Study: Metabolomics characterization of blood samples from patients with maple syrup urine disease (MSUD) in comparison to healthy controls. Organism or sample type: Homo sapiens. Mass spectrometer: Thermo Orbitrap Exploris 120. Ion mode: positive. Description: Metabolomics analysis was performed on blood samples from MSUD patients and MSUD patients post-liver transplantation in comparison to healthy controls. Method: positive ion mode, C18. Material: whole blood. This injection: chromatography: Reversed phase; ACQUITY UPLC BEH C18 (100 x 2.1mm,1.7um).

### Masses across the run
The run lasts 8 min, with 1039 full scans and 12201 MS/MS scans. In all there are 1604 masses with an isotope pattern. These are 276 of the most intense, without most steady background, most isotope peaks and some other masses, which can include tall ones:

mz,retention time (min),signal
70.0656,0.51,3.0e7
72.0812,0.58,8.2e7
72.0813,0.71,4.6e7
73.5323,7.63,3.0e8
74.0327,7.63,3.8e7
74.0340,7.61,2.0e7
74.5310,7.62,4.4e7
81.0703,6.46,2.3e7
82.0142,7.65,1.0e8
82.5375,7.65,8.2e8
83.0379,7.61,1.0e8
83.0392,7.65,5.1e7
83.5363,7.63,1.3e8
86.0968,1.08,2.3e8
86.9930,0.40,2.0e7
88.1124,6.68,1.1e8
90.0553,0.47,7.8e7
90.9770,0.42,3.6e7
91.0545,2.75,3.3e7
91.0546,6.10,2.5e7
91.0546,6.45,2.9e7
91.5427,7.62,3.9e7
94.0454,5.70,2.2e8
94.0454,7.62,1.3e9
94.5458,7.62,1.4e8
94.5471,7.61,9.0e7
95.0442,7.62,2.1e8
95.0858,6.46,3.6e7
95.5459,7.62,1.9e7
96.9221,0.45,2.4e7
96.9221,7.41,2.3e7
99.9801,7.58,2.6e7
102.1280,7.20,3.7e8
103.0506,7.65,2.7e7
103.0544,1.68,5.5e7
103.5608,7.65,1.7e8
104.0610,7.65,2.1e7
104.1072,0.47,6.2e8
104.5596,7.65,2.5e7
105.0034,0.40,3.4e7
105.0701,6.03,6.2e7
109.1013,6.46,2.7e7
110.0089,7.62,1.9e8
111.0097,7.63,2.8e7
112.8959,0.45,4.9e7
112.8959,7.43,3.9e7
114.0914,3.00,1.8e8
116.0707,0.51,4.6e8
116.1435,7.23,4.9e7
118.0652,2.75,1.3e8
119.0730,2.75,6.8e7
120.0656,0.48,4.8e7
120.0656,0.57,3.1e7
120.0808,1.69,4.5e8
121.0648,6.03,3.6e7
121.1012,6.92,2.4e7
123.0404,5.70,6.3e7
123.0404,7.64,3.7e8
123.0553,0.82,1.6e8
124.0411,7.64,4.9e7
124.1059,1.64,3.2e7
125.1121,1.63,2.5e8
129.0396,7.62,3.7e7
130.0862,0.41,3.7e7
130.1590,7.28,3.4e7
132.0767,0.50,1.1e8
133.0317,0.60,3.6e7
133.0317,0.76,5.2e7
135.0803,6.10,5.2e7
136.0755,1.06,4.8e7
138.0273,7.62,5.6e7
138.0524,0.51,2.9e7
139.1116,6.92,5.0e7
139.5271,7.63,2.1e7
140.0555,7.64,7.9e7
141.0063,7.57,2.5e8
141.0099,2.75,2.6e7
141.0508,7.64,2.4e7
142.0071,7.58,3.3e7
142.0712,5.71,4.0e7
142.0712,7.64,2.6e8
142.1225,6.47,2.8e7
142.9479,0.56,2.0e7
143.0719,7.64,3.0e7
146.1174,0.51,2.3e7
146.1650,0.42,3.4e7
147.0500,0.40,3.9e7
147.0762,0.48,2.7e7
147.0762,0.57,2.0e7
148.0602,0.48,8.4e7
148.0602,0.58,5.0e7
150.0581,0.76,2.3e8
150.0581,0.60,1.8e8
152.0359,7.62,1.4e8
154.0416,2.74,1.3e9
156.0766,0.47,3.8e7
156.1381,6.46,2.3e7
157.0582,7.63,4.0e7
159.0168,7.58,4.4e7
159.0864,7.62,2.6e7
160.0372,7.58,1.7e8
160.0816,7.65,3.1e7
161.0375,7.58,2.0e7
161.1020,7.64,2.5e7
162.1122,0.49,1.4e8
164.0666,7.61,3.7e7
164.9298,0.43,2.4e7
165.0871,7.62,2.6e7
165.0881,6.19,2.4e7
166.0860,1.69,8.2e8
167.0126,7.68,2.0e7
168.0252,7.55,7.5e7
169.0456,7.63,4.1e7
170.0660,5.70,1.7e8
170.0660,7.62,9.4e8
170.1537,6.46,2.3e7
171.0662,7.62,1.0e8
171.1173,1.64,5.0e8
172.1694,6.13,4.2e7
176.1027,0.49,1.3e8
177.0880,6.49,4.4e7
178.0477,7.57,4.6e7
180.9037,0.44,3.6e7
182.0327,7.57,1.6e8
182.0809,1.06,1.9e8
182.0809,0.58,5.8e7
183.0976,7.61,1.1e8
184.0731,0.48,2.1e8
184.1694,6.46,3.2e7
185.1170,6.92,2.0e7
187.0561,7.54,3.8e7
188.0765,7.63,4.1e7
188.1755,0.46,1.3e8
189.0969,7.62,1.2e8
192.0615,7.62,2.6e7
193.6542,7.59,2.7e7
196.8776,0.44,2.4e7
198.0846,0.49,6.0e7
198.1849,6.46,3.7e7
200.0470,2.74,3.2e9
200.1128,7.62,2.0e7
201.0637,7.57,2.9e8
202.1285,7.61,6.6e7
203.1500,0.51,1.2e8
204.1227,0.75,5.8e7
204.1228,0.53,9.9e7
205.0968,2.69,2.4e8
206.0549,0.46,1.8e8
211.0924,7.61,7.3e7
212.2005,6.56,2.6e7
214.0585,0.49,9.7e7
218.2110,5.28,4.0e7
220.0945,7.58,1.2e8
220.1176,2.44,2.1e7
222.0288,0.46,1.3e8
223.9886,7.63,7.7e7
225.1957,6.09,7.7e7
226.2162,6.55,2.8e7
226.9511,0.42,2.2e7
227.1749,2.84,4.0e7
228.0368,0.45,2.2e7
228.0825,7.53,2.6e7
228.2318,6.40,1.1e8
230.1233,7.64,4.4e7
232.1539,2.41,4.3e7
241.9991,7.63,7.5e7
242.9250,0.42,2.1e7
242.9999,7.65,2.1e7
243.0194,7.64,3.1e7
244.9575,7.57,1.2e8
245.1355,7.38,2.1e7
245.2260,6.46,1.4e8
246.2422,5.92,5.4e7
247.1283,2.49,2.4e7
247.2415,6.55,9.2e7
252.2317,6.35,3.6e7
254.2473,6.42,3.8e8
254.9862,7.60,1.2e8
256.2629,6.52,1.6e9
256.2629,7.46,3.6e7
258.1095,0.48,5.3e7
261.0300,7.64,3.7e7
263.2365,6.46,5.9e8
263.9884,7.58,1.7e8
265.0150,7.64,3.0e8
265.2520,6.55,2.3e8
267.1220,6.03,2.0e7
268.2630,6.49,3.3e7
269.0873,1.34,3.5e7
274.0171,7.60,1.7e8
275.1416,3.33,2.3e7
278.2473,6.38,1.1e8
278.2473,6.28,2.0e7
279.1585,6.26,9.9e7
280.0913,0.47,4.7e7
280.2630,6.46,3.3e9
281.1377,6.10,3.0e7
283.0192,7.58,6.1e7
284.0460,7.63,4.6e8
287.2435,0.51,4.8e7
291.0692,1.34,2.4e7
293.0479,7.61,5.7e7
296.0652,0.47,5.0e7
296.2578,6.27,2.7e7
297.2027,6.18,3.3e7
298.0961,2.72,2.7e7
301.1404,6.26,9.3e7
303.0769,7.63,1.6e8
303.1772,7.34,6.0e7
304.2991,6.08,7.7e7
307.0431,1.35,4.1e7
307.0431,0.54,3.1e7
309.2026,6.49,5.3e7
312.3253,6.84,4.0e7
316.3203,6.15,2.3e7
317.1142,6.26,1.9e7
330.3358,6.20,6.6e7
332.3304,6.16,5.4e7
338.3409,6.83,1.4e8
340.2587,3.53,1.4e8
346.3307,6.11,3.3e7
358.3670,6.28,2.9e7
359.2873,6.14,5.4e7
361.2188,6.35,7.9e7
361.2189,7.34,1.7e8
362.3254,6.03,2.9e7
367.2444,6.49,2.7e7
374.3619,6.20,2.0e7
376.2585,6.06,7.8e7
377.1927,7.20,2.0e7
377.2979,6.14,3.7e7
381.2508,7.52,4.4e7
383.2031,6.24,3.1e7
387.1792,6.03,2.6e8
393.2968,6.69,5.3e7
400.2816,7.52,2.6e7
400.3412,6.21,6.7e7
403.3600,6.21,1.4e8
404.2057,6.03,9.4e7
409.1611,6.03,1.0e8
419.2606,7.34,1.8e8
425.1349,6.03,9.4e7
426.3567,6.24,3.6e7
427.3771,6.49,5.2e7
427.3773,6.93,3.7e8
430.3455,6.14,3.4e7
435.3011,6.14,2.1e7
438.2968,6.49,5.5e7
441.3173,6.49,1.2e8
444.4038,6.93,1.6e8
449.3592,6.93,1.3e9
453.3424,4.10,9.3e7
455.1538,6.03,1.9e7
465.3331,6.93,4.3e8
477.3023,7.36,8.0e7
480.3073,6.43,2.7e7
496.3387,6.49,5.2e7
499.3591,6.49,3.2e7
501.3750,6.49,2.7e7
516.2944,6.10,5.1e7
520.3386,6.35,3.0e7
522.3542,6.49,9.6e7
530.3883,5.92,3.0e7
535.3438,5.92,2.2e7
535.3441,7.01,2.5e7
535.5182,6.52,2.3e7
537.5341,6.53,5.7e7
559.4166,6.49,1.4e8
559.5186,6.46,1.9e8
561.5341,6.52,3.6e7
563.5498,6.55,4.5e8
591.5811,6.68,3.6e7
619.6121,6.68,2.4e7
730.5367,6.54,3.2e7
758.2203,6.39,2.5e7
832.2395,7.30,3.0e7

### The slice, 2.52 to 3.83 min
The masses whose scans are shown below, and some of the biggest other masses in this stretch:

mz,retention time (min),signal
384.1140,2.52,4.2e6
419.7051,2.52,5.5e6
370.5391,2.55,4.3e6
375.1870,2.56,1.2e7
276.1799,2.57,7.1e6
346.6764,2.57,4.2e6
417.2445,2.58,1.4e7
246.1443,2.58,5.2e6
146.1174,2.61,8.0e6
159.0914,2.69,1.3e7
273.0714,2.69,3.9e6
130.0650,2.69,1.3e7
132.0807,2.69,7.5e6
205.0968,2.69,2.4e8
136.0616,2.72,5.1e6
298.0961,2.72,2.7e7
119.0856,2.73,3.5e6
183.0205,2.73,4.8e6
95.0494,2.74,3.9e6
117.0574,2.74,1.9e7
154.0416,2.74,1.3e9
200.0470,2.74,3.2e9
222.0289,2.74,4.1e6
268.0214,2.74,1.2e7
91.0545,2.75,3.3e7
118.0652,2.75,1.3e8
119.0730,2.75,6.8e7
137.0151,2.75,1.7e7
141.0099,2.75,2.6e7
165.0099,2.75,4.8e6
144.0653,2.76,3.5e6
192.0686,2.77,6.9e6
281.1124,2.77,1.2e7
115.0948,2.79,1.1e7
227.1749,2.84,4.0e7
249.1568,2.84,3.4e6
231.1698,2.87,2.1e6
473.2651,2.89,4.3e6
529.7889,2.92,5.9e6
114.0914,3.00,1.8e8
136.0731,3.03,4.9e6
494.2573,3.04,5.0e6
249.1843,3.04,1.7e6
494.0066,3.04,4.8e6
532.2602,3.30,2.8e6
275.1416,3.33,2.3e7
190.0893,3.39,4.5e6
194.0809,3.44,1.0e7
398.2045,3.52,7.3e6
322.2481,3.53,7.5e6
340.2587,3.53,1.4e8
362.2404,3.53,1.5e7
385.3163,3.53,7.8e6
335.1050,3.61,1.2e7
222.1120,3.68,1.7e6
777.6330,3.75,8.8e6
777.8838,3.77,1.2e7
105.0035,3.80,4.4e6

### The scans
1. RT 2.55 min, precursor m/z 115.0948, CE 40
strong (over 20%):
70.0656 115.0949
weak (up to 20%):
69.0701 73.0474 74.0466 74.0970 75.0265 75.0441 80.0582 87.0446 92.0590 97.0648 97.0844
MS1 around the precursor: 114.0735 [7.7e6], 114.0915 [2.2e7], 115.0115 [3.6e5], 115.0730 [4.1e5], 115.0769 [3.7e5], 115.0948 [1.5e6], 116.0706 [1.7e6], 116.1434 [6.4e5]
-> No annotation. The spectrum may be mixed.

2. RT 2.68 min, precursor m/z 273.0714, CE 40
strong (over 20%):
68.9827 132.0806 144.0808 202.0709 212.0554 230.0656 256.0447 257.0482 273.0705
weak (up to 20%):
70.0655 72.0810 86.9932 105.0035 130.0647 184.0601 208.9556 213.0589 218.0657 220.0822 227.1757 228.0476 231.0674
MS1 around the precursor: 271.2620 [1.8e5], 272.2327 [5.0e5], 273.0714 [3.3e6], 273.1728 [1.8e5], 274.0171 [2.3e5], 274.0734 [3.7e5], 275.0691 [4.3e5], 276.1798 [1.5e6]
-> C10H13N2O7+ fits the precursor's mass; [M+H]+ of C10H12N2O7. Structure not assigned.
Peak assignments:
273.0705: precursor
256.0447: C10H10NO7+ (NH3 lost)
230.0656: C9H12NO6+ (HNCO lost)
218.0657: C8H12NO6+ (C2HNO lost)
212.0554: C9H10NO5+ (CH3NO2 lost)
202.0709: C8H12NO5+ (C2HNO2 lost)
184.0601: C8H10NO4+ (C2H3NO3 lost)
132.0806: C9H10N+
130.0647: C9H8N+
72.0810: C4H10N+
70.0655: C4H8N+

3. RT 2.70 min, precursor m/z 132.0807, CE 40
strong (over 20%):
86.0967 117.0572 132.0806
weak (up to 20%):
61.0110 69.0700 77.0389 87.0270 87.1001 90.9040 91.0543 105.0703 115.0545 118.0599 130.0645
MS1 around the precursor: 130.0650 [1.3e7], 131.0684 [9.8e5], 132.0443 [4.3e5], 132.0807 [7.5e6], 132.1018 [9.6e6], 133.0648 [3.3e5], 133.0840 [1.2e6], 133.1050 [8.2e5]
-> Comes out with scan 2, which has this ion among its fragments, so it may be a piece broken off in the ion source. From this scan alone: Ion formula C9H10N+; adduct and structure open. Possibly formed in the source. (p = 1.00).
Peak assignments:
132.0806: precursor
117.0572: C8H7N+•
115.0545: C9H7+ (NH3 lost)
105.0703: C8H9+ (HCN lost)
91.0543: C7H7+ (C2H3N lost)

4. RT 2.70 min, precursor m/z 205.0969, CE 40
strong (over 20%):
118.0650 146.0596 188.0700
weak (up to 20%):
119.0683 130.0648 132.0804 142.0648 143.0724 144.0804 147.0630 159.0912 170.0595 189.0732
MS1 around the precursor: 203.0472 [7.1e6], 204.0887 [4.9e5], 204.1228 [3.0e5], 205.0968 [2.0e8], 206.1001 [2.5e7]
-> [M+H]+, C11H12N2O2, NC(Cc1c[nH]c2ccccc12)C(=O)O, Tryptophan [level 2] Alternative with the same formula: O=C(O)CNCc1c[nH]c2ccccc12.
Peak assignments:
188.0700: C11H10NO2+ (NH3 lost)
170.0595: C11H8NO+ (H2O + NH3 lost)
159.0912: C10H11N2+ (CH2O2 lost)
146.0596: C9H8NO+ (C2H5NO lost)
144.0804: C10H10N+ (CH3NO2 lost)
142.0648: C10H8N+ (CH5NO2 lost)
132.0804: C9H10N+ (C2H3NO2 lost)
130.0648: C9H8N+ (C2H5NO2 lost)
118.0650: C8H8N+ (C3H5NO2 lost)

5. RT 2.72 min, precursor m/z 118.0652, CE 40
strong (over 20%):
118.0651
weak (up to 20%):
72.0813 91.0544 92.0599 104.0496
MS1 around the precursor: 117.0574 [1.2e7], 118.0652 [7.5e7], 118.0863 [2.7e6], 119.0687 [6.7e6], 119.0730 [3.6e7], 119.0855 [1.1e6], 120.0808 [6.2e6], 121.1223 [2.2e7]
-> Ion formula C8H8N+; adduct and structure open. (p = 0.98).
Peak assignments:
118.0651: precursor
104.0496: C7H6N+ (CH2 lost)
91.0544: C7H7+ (HCN lost)

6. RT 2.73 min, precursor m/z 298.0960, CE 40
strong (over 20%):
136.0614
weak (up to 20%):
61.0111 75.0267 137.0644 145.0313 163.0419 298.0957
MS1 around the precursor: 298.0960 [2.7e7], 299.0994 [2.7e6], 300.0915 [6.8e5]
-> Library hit: 5'-methylthioadenosine; C11H15N5O3S; [M+H]+; CSCC1OC(n2cnc3c(N)ncnc32)C(O)C1O. A positional isomer or stereoisomer could give the same spectrum.
Peak assignments:
298.0957: precursor
163.0419: C6H11O3S+ (piece *C1OC(CSC)C(O)C1O)
145.0313: C6H9O2S+
136.0614: C5H6N5+ protonated adenine
75.0267: C3H7S+
61.0111: C2H5S+

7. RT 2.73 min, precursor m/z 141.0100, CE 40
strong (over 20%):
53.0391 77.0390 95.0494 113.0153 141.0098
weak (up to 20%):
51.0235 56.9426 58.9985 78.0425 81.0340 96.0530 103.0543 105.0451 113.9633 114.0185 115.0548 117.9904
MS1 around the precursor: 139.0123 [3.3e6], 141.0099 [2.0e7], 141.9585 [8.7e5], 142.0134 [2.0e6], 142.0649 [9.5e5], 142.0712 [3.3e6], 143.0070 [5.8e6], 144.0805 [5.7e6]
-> Likely formula C7H5ClO ([M+H]+, ion C7H6ClO+). (p = 0.97).
Peak assignments:
141.0098: precursor
113.0153: C6H6Cl+ (CO lost)
77.0390: C6H5+ (CHClO lost)
53.0391: C4H5+ (C3HClO lost)
Structure candidates for C7H5ClO [M+H]+, most likely first:
4-Chlorobenzaldehyde, O=Cc1ccc(Cl)cc1 22%
2-Chlorobenzaldehyde, O=Cc1ccccc1Cl 15%
3-chlorobenzaldehyde, O=Cc1cccc(Cl)c1 14%
not listed 49%

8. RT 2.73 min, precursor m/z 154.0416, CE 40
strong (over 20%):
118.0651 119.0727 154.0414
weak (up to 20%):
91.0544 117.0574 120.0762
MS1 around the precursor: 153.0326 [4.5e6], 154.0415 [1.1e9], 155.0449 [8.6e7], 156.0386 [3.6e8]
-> Ion formula C8H9ClN+; adduct and structure open. Possibly formed in the source. (p = 0.99).
Peak assignments:
154.0414: precursor
119.0727: C8H9N+•
118.0651: C8H8N+ (HCl lost)
91.0544: C7H7+ (CH2ClN lost)

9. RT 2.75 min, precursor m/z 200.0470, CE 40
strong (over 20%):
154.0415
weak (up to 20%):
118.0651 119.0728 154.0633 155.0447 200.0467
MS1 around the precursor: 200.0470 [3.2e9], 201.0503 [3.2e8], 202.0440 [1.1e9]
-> Neutral formula C9H10ClNO2 ([M+H]+); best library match Fenclonine, SMILES NC(Cc1ccc(Cl)cc1)C(=O)O. Stereochemistry is not determined.
Peak assignments:
200.0467: precursor
154.0415: C8H9ClN+ (CH2O2 lost)
119.0728: C8H9N+•
118.0651: C8H8N+ (CH3ClO2 lost)

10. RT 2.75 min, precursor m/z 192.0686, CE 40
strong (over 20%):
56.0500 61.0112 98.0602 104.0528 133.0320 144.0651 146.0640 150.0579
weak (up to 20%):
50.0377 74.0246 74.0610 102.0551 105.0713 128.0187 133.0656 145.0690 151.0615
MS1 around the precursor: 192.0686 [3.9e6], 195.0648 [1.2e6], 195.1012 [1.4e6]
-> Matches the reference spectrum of N-acetyl-dl-methionine. Formula C7H13NO3S, ion [M+H]+, structure O=C(O)C(CCSC)NC(C)=O. Could also be CCCC(=O)NC(CS)C(=O)O.
Peak assignments:
150.0579: C5H12NO2S+ (C2H2O lost)
146.0640: C6H12NOS+ (CH2O2 lost)
144.0651: C6H10NO3+ (CH4S lost)
133.0320: C5H9O2S+ (C2H5NO lost)
104.0528: C4H10NS+ (C3H4O3 lost)
102.0551: C4H8NO2+ (C3H6OS lost)
98.0602: C5H8NO+ (C2H6O2S lost)
61.0112: C2H5S+
56.0500: C3H6N+

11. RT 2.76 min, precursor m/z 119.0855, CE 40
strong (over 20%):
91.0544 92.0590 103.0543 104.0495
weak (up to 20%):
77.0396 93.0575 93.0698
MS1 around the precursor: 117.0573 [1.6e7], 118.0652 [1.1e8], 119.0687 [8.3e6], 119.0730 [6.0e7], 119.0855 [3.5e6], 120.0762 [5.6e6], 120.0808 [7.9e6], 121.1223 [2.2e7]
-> Ion formula C9H11+; adduct and structure open. Possibly formed in the source. (p = 0.96).
Peak assignments:
103.0543: C8H7+ (CH4 lost)
93.0698: C7H9+ (C2H2 lost)
91.0544: C7H7+ (C2H4 lost)

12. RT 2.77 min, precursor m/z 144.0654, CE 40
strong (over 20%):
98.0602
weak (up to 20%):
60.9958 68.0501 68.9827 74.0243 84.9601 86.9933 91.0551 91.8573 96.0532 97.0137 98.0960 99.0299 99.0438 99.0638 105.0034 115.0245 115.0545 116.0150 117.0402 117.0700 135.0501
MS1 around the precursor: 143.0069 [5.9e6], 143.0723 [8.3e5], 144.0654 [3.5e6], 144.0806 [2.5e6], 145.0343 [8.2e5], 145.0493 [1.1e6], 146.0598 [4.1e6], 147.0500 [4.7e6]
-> Comes out with scan 10, which has this ion among its fragments, so it may be a piece formed before the scan. Going by this scan only: Ion formula C6H10NO3+; adduct and structure open. Possibly formed in the source. (p = 0.94).
Peak assignments:
99.0438: C5H7O2+ (CH3NO lost)
98.0602: C5H8NO+ (CH2O2 lost)
74.0243: C2H4NO2+ (C4H6O lost)
68.0501: C4H6N+ (C2H4O3 lost)

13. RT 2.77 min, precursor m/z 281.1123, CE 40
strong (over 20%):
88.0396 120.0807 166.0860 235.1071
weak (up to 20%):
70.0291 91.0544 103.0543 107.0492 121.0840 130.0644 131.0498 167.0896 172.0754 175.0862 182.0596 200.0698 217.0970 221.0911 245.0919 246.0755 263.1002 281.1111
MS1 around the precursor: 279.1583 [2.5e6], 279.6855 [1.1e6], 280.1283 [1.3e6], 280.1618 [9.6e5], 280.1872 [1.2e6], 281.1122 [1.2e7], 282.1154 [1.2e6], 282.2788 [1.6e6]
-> Asp-Phe, C13H16N2O5, [M+H]+, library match (level 2). SMILES NC(CC(=O)O)C(=O)NC(Cc1ccccc1)C(=O)O No standard was run, so an isomer is possible.
Peak assignments:
281.1111: precursor
246.0755: C13H12NO4+ (H2O + NH3 lost)
245.0919: C13H13N2O3+ (2 H2O lost)
235.1071: C12H15N2O3+ (CH2O2 lost)
217.0970: C12H13N2O2+ (CH2O2 + H2O lost)
200.0698: C12H10NO2+
182.0596: C12H8NO+
175.0862: C10H11N2O+
172.0754: C11H10NO+
166.0860: C9H12NO2+ (piece *NC(Cc1ccccc1)C(=O)O)
131.0498: C9H7O+
130.0644: C9H8N+
120.0807: C8H10N+ phenylalanine immonium
107.0492: C7H7O+
103.0543: C8H7+
91.0544: C7H7+ benzyl/tropylium
88.0396: C3H6NO2+
70.0291: C3H4NO+

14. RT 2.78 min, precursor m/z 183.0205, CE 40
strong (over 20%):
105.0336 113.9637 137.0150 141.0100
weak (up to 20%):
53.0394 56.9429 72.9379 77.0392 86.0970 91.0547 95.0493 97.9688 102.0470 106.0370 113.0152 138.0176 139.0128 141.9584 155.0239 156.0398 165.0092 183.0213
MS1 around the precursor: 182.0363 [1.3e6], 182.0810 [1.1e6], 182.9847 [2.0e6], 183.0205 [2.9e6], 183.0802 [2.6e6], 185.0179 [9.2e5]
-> Ion formula C9H8ClO2+; adduct and structure open. (p = 0.93).
Peak assignments:
183.0213: precursor
141.0100: C7H6ClO+ (C2H2O lost)
137.0150: C8H6Cl+ (CH2O2 lost)
113.0152: C6H6Cl+ (C3H2O2 lost)
105.0336: C7H5O+ (C2H3ClO lost)
95.0493: C6H7O+ (C3HClO lost)
77.0392: C6H5+

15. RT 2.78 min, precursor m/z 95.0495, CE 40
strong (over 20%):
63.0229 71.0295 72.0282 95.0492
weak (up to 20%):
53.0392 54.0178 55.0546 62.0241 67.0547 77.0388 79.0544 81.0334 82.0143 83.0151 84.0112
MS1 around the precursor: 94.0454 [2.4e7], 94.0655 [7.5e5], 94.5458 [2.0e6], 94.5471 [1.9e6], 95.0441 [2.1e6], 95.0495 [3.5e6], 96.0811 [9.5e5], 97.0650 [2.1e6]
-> Precursor loses CH4O to 63.0229. Low-mass fragments fit 79.0544 C6H7+, 77.0388 C6H5+, 67.0547 C5H7+, 63.0229 C5H3+, 55.0546 C4H7+, 53.0392 C4H5+. The spectrum may be mixed.

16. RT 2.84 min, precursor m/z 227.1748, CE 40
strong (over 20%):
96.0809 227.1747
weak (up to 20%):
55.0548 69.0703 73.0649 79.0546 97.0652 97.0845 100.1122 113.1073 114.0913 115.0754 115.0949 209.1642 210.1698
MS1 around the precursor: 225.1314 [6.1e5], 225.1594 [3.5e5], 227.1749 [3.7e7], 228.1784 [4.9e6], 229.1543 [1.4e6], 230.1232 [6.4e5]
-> Ion formula C12H23N2O2+; adduct and structure open. (p = 0.99).
Peak assignments:
227.1747: precursor
209.1642: C12H21N2O+ (H2O lost)
114.0913: C6H12NO+
113.1073: C6H13N2+
100.1122: C6H14N+
97.0652: C6H9O+
96.0809: C6H10N+
79.0546: C6H7+
69.0703: C5H9+

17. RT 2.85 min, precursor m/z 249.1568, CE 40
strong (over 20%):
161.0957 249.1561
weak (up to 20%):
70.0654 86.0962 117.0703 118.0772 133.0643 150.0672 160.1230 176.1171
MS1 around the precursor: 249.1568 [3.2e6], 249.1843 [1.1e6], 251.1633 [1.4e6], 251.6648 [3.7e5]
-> Ion formula C12H22N2NaO2+; adduct and structure open. This ion alone may not settle the call. (p = 0.97).
Peak assignments:
249.1561: precursor
161.0957: C11H13O+
133.0643: C9H9O+
118.0772: C9H10+•
117.0703: C9H9+
86.0962: C5H12N+
70.0654: C4H8N+

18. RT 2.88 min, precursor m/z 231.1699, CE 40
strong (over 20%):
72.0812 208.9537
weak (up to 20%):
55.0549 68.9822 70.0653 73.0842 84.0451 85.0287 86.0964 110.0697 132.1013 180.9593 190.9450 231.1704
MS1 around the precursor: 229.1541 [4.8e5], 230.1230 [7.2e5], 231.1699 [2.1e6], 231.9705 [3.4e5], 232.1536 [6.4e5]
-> Likely formula C11H22N2O3 ([M+H]+, ion C11H23N2O3+). (p = 0.95).
Peak assignments:
231.1704: precursor
86.0964: C5H12N+
85.0287: C4H5O2+
84.0451: C4H6NO+
72.0812: C4H10N+
70.0653: C4H8N+
55.0549: C4H7+
Structure candidates for C11H22N2O3 [M+H]+, most likely first:
Valylleucine, CC(C)CC(NC(=O)C(N)C(C)C)C(=O)O 7%
ValylIsoleucine, CCC(C)C(NC(=O)C(N)C(C)C)C(=O)O 7%
not listed 86%

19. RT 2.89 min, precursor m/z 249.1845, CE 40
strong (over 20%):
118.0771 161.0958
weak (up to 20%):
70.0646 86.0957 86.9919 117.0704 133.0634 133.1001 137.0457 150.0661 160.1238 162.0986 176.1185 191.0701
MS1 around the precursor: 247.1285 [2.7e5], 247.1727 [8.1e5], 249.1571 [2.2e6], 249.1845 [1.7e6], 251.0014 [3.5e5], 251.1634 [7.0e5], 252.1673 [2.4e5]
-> Best ion formula, uncertain: C16H25O2+. The call may need more than this one scan. (p = 0.84) The spectrum may be mixed.
Peak assignments:
161.0958: C11H13O+ (C5H12O lost)
118.0771: C9H10+•
117.0704: C9H9+

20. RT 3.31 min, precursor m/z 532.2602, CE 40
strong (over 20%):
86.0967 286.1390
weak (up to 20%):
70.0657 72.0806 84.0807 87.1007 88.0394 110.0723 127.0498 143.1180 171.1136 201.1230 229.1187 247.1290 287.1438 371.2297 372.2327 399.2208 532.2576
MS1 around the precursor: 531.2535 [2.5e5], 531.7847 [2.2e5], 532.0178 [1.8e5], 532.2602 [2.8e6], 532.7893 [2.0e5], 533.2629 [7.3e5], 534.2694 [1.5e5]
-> Likely formula C22H37N5O10 ([M+H]+, ion C22H38N5O10+). (p = 0.99).
Peak assignments:
532.2576: precursor
371.2297: C17H31N4O5+
286.1390: C12H20N3O5+
247.1290: C10H19N2O5+
229.1187: C10H17N2O4+
201.1230: C9H17N2O3+
171.1136: C8H15N2O2+
86.0967: C5H12N+
70.0657: C4H8N+

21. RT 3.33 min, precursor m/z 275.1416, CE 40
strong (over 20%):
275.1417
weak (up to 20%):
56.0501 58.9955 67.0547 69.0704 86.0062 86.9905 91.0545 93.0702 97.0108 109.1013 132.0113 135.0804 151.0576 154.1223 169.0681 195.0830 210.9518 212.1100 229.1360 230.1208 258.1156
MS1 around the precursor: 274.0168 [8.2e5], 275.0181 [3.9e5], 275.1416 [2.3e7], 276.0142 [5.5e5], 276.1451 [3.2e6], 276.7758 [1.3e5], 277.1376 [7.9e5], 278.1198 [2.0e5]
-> Likely formula C12H22N2O3S ([M+H]+, ion C12H23N2O3S+). (p = 0.80). Likely class: Carboxylic acids and derivatives.
Peak assignments:
275.1417: precursor
258.1156: C12H20NO3S+ (NH3 lost)
230.1208: C11H20NO2S+ (CH3NO lost)
212.1100: C11H18NOS+ (CH5NO2 lost)
195.0830: C11H15OS+
169.0681: C9H13OS+
154.1223: C9H16NO+
151.0576: C9H11S+
135.0804: C9H11O+
132.0113: C4H6NO2S+
109.1013: C8H13+
97.0108: C5H5S+
93.0702: C7H9+
91.0545: C7H7+
86.9905: C3H3OS+
86.0062: C3H4NS+
69.0704: C5H9+
67.0547: C5H7+
58.9955: C2H3S+
56.0501: C3H6N+
Structure candidates for C12H22N2O3S [M+H]+, most likely first:
NC(=O)CCCCCCCC1NC(C(=O)O)CS1 (in silico) 13%
not listed 87%

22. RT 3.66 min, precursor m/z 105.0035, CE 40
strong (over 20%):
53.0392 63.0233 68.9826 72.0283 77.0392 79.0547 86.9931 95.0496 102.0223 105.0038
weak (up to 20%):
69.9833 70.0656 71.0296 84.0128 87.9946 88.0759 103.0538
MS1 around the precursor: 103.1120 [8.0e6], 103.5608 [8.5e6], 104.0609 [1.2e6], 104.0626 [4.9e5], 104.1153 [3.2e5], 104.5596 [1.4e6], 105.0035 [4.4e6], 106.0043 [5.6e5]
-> Precursor loses H2O to 86.9931, 2 H2O to 68.9826.

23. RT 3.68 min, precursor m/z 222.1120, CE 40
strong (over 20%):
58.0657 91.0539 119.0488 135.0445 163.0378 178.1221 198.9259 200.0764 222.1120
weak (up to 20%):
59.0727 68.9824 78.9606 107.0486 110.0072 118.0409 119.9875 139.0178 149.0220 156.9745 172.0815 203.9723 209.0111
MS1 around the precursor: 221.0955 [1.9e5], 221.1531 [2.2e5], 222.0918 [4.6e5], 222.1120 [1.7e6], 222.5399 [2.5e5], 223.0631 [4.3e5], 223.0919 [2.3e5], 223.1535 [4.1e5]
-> Best ion formula, uncertain: C12H16NO3+. The call may need more than this one scan.

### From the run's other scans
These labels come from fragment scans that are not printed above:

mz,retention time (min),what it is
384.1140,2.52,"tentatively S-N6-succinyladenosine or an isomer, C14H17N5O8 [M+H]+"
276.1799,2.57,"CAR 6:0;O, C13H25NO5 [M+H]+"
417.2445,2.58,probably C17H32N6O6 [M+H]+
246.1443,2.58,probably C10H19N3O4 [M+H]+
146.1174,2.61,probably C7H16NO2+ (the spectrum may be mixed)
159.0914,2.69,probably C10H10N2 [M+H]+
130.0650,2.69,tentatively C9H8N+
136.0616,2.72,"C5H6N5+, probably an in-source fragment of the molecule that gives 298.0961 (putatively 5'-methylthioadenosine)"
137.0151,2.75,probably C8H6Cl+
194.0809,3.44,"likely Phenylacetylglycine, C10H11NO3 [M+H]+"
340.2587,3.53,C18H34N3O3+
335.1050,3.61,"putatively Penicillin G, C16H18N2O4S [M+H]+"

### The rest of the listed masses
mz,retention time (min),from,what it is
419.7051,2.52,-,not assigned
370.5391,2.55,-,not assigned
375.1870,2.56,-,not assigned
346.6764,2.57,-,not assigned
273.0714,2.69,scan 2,probably C10H12N2O7 [M+H]+
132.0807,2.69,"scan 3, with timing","C9H10N+, probably an in-source fragment of the molecule that gives 273.0714 (C10H12N2O7)"
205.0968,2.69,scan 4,"putatively Tryptophan or an isomer, C11H12N2O2 [M+H]+"
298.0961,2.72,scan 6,"putatively 5'-methylthioadenosine, C11H15N5O3S [M+H]+"
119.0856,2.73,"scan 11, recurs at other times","C9H11+ (perhaps background, or a peak's tail)"
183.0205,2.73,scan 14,C9H8ClO2+
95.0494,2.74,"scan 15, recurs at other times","not assigned (perhaps background, or a peak's tail)"
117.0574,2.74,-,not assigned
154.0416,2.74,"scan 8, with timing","C8H9ClN+, probably an in-source fragment of the molecule that gives 200.0470 (putatively Fenclonine), often an added standard"
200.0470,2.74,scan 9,"putatively Fenclonine, C9H10ClNO2 [M+H]+, often an added standard"
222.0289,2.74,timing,"probably [M+Na]+ of the molecule that gives 200.0470 (putatively Fenclonine), often an added standard"
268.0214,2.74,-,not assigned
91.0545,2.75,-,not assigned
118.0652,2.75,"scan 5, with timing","C8H8N+, probably an in-source fragment of the molecule that gives 200.0470 (putatively Fenclonine), often an added standard"
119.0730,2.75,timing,"probably an in-source fragment of the molecule that gives 200.0470 (putatively Fenclonine), often an added standard"
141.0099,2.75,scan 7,probably C7H5ClO [M+H]+
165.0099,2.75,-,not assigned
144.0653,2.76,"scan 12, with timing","C6H10NO3+, probably an in-source fragment of the molecule that gives 192.0686 (putatively N-acetyl-dl-methionine or an isomer)"
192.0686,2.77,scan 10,"putatively N-acetyl-dl-methionine or an isomer, C7H13NO3S [M+H]+"
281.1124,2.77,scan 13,"putatively Asp-Phe, C13H16N2O5 [M+H]+"
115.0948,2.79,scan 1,not assigned
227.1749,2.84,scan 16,C12H23N2O2+
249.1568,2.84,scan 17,probably C12H22N2NaO2+
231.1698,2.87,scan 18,probably C11H22N2O3 [M+H]+
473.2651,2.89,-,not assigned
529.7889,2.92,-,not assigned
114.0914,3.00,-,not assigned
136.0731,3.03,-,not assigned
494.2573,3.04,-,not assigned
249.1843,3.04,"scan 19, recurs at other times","tentatively C16H25O2+ (the spectrum may be mixed) (perhaps background, or a peak's tail)"
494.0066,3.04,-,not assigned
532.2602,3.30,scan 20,probably C22H37N5O10 [M+H]+
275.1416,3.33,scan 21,probably C12H22N2O3S [M+H]+
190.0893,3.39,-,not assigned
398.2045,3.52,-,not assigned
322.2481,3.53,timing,probably [M+H-H2O]+ of the molecule that gives 340.2587 (C18H33N3O3)
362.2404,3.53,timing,probably [M+Na]+ of the molecule that gives 340.2587 (C18H33N3O3)
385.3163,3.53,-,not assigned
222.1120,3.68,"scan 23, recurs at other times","tentatively C12H16NO3+ (perhaps background, or a peak's tail)"
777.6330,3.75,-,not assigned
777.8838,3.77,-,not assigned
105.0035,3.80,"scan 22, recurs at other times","not assigned (perhaps background, or a peak's tail)"

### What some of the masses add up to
- At 2.69 min, 2 masses probably come from one molecule, C10H12N2O7: 273.0714 [M+H]+ and 132.0807 fragment.
- At 2.72 min, 2 masses probably come from one molecule, putatively 5'-methylthioadenosine (C11H15N5O3S): 298.0961 [M+H]+ and 136.0616 fragment.
- At 2.74 min, 5 masses probably come from one molecule, putatively Fenclonine (C9H10ClNO2), often an added standard: 200.0470 [M+H]+, 222.0289 [M+Na]+, 118.0652 fragment, 119.0730 fragment and 154.0416 fragment.
- At 2.77 min, 2 masses probably come from one molecule, putatively N-acetyl-dl-methionine or an isomer (C7H13NO3S): 192.0686 [M+H]+ and 144.0653 fragment.
- At 3.53 min, 3 masses probably come from one molecule, C18H33N3O3: 340.2587 [M+H]+, 362.2404 [M+Na]+ and 322.2481 [M+H-H2O]+.